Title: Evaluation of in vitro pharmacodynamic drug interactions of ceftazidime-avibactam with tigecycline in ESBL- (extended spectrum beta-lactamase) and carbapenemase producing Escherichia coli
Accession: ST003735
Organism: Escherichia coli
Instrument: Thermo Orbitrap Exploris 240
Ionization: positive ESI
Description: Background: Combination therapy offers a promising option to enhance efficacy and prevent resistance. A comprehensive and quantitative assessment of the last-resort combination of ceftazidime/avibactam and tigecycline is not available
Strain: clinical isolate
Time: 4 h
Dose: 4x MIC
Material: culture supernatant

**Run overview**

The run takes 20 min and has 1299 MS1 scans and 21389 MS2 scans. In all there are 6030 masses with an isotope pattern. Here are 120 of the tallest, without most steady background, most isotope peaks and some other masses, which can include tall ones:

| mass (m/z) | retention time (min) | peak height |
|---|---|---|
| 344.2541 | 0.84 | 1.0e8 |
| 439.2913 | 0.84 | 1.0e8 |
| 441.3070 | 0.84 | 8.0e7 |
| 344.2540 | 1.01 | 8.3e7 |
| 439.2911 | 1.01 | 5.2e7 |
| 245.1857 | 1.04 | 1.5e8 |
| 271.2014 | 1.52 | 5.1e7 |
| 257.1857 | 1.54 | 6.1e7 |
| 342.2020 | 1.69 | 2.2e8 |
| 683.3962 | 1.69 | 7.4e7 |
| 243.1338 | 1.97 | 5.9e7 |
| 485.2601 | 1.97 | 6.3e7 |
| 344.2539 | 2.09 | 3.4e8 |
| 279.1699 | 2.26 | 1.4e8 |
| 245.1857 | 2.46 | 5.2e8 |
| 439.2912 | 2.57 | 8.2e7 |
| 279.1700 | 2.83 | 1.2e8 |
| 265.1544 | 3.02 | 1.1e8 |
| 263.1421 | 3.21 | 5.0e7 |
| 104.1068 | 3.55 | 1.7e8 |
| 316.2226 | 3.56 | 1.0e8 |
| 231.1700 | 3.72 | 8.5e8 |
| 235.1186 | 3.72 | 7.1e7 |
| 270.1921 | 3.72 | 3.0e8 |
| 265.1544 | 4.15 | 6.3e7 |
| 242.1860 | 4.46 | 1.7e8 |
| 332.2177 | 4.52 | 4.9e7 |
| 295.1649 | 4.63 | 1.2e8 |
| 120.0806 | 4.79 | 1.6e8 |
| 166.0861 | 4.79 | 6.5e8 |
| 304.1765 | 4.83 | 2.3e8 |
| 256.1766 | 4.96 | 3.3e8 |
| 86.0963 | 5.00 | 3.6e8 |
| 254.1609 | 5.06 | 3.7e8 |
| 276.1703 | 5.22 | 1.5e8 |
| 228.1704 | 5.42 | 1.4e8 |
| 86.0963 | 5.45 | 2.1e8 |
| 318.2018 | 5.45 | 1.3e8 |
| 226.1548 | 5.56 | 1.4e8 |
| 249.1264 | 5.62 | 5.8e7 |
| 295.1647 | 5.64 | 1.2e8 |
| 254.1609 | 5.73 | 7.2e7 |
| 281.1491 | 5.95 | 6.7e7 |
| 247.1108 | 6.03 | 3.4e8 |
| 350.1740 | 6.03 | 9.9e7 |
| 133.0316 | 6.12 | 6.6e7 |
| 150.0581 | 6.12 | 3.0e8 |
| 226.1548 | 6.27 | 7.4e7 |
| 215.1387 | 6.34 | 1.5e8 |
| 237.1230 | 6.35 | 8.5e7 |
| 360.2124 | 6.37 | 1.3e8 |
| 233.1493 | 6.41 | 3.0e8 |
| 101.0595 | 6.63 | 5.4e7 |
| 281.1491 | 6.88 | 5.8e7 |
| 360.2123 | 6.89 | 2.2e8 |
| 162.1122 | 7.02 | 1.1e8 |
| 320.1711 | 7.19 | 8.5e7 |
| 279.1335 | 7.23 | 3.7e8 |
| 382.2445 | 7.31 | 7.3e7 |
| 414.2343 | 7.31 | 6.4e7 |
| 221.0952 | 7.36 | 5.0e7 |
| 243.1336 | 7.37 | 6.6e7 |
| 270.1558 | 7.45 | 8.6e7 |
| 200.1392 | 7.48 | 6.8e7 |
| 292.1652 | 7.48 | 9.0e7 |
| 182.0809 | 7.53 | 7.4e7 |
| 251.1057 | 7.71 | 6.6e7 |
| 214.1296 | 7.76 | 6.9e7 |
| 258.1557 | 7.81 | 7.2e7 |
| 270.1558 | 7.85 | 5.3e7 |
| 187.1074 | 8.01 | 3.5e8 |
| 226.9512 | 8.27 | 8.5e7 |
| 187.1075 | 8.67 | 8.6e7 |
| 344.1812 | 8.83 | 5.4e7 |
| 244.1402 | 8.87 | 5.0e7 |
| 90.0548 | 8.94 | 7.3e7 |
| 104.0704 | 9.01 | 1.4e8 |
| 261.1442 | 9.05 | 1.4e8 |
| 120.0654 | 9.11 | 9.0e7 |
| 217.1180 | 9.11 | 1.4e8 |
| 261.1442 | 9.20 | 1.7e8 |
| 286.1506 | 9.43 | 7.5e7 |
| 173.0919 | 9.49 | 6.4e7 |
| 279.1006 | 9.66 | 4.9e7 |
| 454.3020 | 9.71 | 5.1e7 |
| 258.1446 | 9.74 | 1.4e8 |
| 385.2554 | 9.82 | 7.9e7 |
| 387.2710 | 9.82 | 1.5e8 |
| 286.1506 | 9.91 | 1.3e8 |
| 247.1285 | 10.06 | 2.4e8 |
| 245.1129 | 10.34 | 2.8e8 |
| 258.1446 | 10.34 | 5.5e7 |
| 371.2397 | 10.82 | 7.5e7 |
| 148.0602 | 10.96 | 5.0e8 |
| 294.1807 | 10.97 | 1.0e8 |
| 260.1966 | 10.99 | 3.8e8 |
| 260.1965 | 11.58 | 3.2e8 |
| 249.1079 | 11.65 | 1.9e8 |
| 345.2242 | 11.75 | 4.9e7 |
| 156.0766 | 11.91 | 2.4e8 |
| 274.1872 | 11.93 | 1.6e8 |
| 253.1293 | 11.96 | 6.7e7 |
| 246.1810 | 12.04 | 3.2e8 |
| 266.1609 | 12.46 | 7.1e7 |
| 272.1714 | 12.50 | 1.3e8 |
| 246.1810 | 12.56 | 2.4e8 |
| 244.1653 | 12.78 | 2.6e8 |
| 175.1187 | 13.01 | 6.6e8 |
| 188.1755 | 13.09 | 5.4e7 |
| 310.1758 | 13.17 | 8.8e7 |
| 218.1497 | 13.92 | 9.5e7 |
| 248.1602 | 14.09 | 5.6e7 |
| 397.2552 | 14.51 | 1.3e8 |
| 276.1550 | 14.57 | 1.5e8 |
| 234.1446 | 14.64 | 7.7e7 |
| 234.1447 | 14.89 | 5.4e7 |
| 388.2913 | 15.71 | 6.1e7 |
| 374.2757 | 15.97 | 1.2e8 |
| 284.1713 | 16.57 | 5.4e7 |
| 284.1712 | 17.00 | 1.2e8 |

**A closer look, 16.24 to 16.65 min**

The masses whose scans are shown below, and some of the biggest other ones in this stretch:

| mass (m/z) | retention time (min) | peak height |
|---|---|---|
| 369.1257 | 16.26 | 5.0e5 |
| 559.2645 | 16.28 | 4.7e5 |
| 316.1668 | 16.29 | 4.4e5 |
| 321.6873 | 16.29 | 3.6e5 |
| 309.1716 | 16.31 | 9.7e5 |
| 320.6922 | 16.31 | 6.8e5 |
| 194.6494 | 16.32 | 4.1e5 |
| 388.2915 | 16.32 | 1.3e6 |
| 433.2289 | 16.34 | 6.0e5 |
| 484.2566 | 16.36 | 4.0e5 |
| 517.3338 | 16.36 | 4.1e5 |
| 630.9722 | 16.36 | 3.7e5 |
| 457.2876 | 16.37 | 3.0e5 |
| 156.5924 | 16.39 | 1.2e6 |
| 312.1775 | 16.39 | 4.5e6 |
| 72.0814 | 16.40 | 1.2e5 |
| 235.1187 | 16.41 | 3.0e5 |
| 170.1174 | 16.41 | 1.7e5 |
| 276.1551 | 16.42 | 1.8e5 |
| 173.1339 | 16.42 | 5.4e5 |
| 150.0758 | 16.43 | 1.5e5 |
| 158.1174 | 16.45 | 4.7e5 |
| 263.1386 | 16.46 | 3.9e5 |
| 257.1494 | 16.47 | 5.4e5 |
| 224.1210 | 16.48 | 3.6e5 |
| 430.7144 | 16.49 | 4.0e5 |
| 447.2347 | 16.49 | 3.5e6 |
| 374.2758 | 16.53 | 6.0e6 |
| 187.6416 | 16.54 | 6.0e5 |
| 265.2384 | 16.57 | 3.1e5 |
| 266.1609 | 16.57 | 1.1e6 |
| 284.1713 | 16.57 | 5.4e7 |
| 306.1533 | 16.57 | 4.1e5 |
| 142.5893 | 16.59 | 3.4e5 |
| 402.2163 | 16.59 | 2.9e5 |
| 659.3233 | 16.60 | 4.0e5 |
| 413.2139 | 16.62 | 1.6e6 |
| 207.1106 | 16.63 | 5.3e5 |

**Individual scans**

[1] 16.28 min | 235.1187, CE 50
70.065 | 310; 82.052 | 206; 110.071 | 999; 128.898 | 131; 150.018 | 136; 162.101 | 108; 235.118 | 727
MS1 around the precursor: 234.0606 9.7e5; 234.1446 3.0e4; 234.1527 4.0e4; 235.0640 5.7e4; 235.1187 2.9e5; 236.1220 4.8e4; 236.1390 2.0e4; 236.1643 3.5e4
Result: [M+H]+ of C11H14N4O2, probably Cyclo(his-pro), O=C1C(Cc2cnc[nH]2)N=C(O)C2CCCN12.
Assigned peaks:
m/z 235.118 C11H15N4O2+ precursor
m/z 110.071 C5H8N3+ histidine immonium
m/z 70.065 C4H8N+ pyrrolinium (proline/pyrrolidine immonium)
Candidates for C11H14N4O2 [M+H]+, with the chance of each:
Cyclo(his-pro), O=C1C(Cc2cnc[nH]2)N=C(O)C2CCCN12 0.84
none of these 0.16

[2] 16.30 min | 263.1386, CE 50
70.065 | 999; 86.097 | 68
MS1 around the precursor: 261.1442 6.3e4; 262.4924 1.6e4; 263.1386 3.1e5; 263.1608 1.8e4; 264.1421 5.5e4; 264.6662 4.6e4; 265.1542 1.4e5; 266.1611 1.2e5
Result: Ion formula probably C14H19N2O3+.
Assigned peaks:
m/z 86.097 C5H12N+
m/z 70.065 C4H8N+

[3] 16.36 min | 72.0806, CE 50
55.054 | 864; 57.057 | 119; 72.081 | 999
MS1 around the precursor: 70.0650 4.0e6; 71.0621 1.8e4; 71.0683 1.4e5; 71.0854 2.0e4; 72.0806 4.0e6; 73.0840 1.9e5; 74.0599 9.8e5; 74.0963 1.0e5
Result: Ion formula C4H10N+; adduct and structure open. May be an in-source fragment.
Assigned peaks:
m/z 72.081 C4H10N+ precursor
m/z 55.054 C4H7+

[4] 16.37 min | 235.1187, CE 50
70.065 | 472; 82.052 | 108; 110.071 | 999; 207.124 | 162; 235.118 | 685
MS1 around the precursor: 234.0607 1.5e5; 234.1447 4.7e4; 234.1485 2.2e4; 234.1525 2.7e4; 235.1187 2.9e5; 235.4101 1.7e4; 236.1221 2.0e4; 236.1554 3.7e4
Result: [M+H]+ of C11H14N4O2, probably Cyclo(his-pro), O=C1C(Cc2cnc[nH]2)N=C(O)C2CCCN12.
Assigned peaks:
m/z 235.118 C11H15N4O2+ precursor
m/z 207.124 C10H15N4O+
m/z 110.071 C5H8N3+ histidine immonium
m/z 70.065 C4H8N+ pyrrolinium (proline/pyrrolidine immonium)
Candidates for C11H14N4O2 [M+H]+, with the chance of each:
Cyclo(his-pro), O=C1C(Cc2cnc[nH]2)N=C(O)C2CCCN12 0.85
none of these 0.15

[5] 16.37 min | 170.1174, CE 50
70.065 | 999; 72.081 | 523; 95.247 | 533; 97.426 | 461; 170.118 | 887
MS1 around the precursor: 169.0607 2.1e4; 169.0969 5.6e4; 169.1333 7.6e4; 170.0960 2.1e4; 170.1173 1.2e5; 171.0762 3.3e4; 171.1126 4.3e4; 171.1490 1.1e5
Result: Ion formula C9H16NO2+; adduct and structure open.
Assigned peaks:
m/z 170.118 C9H16NO2+ precursor
m/z 72.081 C4H10N+
m/z 70.065 C4H8N+

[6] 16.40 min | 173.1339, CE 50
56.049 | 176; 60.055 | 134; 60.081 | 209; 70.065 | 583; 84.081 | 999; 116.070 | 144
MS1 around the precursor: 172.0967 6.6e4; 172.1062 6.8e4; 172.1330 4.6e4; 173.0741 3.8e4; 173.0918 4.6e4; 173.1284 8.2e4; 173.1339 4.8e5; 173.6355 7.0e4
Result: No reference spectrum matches. No formula scored well.

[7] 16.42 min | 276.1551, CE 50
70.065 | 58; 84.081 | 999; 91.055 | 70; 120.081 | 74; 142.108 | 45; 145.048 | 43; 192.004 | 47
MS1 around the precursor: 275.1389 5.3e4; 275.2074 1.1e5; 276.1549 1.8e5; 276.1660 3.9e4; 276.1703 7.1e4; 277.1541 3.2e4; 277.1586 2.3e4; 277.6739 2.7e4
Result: Likely formula C11H21N3O5 ([M+H]+, ion C11H22N3O5+). A better scan would help confirm this.
Assigned peaks:
m/z 120.081 C8H10N+
m/z 91.055 C7H7+
m/z 84.081 C5H10N+
m/z 70.065 C4H8N+
Candidates for C11H21N3O5 [M+H]+, with the chance of each:
lysylglutamic acid, NCCCCC(N)C(=O)NC(CCC(=O)O)C(=O)O 0.34
gamma-Glutamyllysine, NCCCCC(NC(=O)CCC(N)C(=O)O)C(=O)O 0.10
none of these 0.56

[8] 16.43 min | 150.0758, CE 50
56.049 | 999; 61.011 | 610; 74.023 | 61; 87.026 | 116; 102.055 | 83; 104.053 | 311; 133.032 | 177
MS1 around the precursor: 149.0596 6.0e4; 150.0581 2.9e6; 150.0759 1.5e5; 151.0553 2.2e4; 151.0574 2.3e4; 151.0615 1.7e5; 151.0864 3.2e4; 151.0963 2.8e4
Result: Likely formula C5H11NO4 ([M+H]+, ion C5H12NO4+). Some main peaks are unassigned, so the spectrum may be mixed. The spectrum may be mixed.

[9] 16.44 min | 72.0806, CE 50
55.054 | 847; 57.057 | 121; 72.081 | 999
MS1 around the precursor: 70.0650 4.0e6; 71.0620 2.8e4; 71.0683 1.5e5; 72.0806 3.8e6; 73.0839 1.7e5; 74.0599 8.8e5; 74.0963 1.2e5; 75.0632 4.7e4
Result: Ion formula C4H10N+; adduct and structure open. May be an in-source fragment.
Assigned peaks:
m/z 72.081 C4H10N+ precursor
m/z 55.054 C4H7+

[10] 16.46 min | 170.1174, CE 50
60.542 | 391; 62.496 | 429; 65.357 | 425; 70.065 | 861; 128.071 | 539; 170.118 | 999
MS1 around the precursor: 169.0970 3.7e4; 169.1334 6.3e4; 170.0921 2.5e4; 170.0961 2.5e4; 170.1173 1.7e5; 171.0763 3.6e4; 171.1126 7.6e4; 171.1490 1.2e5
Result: Likely formula C9H15NO2 ([M+H]+, ion C9H16NO2+).
Assigned peaks:
m/z 170.118 C9H16NO2+ precursor
m/z 128.071 C6H10NO2+
m/z 70.065 C4H8N+

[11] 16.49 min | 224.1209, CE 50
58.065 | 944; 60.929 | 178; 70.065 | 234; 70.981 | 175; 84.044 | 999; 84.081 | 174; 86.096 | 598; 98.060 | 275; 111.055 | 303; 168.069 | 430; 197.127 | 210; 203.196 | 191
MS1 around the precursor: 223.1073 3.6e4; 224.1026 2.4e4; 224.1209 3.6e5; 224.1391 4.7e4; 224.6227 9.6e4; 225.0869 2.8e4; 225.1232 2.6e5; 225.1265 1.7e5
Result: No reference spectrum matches. No formula scored well. Low-mass fragments fit 86.096 C5H12N+, 84.081 C5H10N+, 70.065 C4H8N+, 58.065 C3H8N+.

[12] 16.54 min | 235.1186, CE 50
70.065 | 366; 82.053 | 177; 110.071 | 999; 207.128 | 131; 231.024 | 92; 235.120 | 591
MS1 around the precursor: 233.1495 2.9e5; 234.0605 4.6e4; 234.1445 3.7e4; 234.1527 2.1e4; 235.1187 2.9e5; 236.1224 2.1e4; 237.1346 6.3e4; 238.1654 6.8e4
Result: [M+H]+ of C11H14N4O2, probably Cyclo(his-pro), O=C1C(Cc2cnc[nH]2)N=C(O)C2CCCN12.
Assigned peaks:
m/z 235.120 C11H15N4O2+ precursor
m/z 110.071 C5H8N3+ histidine immonium
m/z 70.065 C4H8N+ pyrrolinium (proline/pyrrolidine immonium)
Candidates for C11H14N4O2 [M+H]+, with the chance of each:
Cyclo(his-pro), O=C1C(Cc2cnc[nH]2)N=C(O)C2CCCN12 0.85
none of these 0.15

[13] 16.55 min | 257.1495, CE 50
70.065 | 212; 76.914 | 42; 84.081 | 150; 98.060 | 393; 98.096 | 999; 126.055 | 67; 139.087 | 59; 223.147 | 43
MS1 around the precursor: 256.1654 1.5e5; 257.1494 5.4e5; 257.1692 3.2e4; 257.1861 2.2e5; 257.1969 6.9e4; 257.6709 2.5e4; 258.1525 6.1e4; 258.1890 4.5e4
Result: Likely formula C12H20N2O4 ([M+H]+, ion C12H21N2O4+). Class: Carboxylic acids and derivatives.
Assigned peaks:
m/z 139.087 C7H11N2O+
m/z 126.055 C6H8NO2+
m/z 98.096 C6H12N+
m/z 98.060 C5H8NO+
m/z 84.081 C5H10N+
m/z 70.065 C4H8N+
Candidates for C12H20N2O4 [M+H]+, with the chance of each:
CCC(C)C(NC(=O)CN1CCCC1=O)C(=O)O 0.10
CC(C)CC(NC(=O)C1CCCN1C=O)C(=O)O (in silico) 0.06
CCC(C)C(NC(=O)C1CCCN1C=O)C(=O)O (in silico) 0.05
CC(C)CC(NC(=O)CN1CCCC1=O)C(=O)O 0.03
none of these 0.76

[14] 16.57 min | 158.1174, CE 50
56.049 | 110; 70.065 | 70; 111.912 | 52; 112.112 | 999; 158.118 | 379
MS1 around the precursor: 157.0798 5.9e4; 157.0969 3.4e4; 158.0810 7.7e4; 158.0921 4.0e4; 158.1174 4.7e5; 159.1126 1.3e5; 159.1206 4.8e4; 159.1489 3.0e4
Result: Likely formula C8H15NO2 ([M+H]+, ion C8H16NO2+). Class: Carboxylic acids and derivatives.
Assigned peaks:
m/z 158.118 C8H16NO2+ precursor
m/z 112.112 C7H14N+
m/z 70.065 C4H8N+
m/z 56.049 C3H6N+

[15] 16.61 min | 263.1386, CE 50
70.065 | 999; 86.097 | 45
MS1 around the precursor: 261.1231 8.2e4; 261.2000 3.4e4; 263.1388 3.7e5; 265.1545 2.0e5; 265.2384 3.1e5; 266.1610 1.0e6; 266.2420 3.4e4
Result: Likely formula C14H18N2O3 ([M+H]+, ion C14H19N2O3+).
Assigned peaks:
m/z 86.097 C5H12N+
m/z 70.065 C4H8N+
Candidates for C14H18N2O3 [M+H]+, with the chance of each:
Prolylyphenylalanine, O=C(O)C(Cc1ccccc1)NC(=O)C1CCCN1 0.29
none of these 0.71

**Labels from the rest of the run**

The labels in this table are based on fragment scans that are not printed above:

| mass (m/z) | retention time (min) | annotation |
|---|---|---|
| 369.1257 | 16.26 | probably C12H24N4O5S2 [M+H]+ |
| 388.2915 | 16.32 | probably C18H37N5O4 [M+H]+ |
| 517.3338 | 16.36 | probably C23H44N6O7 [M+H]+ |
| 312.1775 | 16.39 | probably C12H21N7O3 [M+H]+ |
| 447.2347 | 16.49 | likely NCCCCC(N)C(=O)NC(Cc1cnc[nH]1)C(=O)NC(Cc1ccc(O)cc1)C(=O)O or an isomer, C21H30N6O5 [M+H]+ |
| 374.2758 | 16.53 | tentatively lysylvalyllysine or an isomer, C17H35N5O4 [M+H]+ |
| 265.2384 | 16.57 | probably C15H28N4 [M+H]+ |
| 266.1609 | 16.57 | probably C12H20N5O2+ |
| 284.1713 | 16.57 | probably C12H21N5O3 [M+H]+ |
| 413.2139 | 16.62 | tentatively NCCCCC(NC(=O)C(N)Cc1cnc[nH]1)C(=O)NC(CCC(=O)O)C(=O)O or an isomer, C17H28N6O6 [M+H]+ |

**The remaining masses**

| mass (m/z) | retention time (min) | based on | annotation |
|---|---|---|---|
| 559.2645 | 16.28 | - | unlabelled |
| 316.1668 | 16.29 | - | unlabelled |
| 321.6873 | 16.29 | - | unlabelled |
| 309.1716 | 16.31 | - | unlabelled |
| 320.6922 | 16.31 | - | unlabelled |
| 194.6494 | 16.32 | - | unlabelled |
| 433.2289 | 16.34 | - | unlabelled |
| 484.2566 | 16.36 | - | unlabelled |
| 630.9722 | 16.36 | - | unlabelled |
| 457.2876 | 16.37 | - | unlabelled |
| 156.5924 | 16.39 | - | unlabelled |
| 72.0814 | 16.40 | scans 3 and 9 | C4H10N+ |
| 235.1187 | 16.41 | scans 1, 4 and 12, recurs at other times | likely Cyclo(his-pro), C11H14N4O2 [M+H]+ (perhaps background, or a peak's tail) |
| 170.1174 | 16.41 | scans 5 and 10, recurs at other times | probably C9H15NO2 [M+H]+ (perhaps background, or a peak's tail) |
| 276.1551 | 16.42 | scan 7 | probably C11H21N3O5 [M+H]+ |
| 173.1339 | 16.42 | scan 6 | unlabelled |
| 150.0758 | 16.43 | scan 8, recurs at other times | probably C5H11NO4 [M+H]+ (the spectrum may be mixed) (perhaps background, or a peak's tail) |
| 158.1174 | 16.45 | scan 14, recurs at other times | probably C8H15NO2 [M+H]+ (perhaps background, or a peak's tail) |
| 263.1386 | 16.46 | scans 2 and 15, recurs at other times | probably C14H18N2O3 [M+H]+ (perhaps background, or a peak's tail) |
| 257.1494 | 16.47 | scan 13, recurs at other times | probably C12H20N2O4 [M+H]+ (perhaps background, or a peak's tail) |
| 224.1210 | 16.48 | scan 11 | unlabelled |
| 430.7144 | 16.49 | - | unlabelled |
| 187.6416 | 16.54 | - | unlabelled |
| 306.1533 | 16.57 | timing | probably [M+Na]+ of the molecule that gives 284.1713 (C12H21N5O3) |
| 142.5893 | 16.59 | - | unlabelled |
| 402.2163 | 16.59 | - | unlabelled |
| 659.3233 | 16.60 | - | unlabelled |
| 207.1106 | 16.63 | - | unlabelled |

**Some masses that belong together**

- At 16.57 min, 2 masses probably come from one molecule, C12H21N5O3: 284.1713 [M+H]+ and 306.1533 [M+Na]+.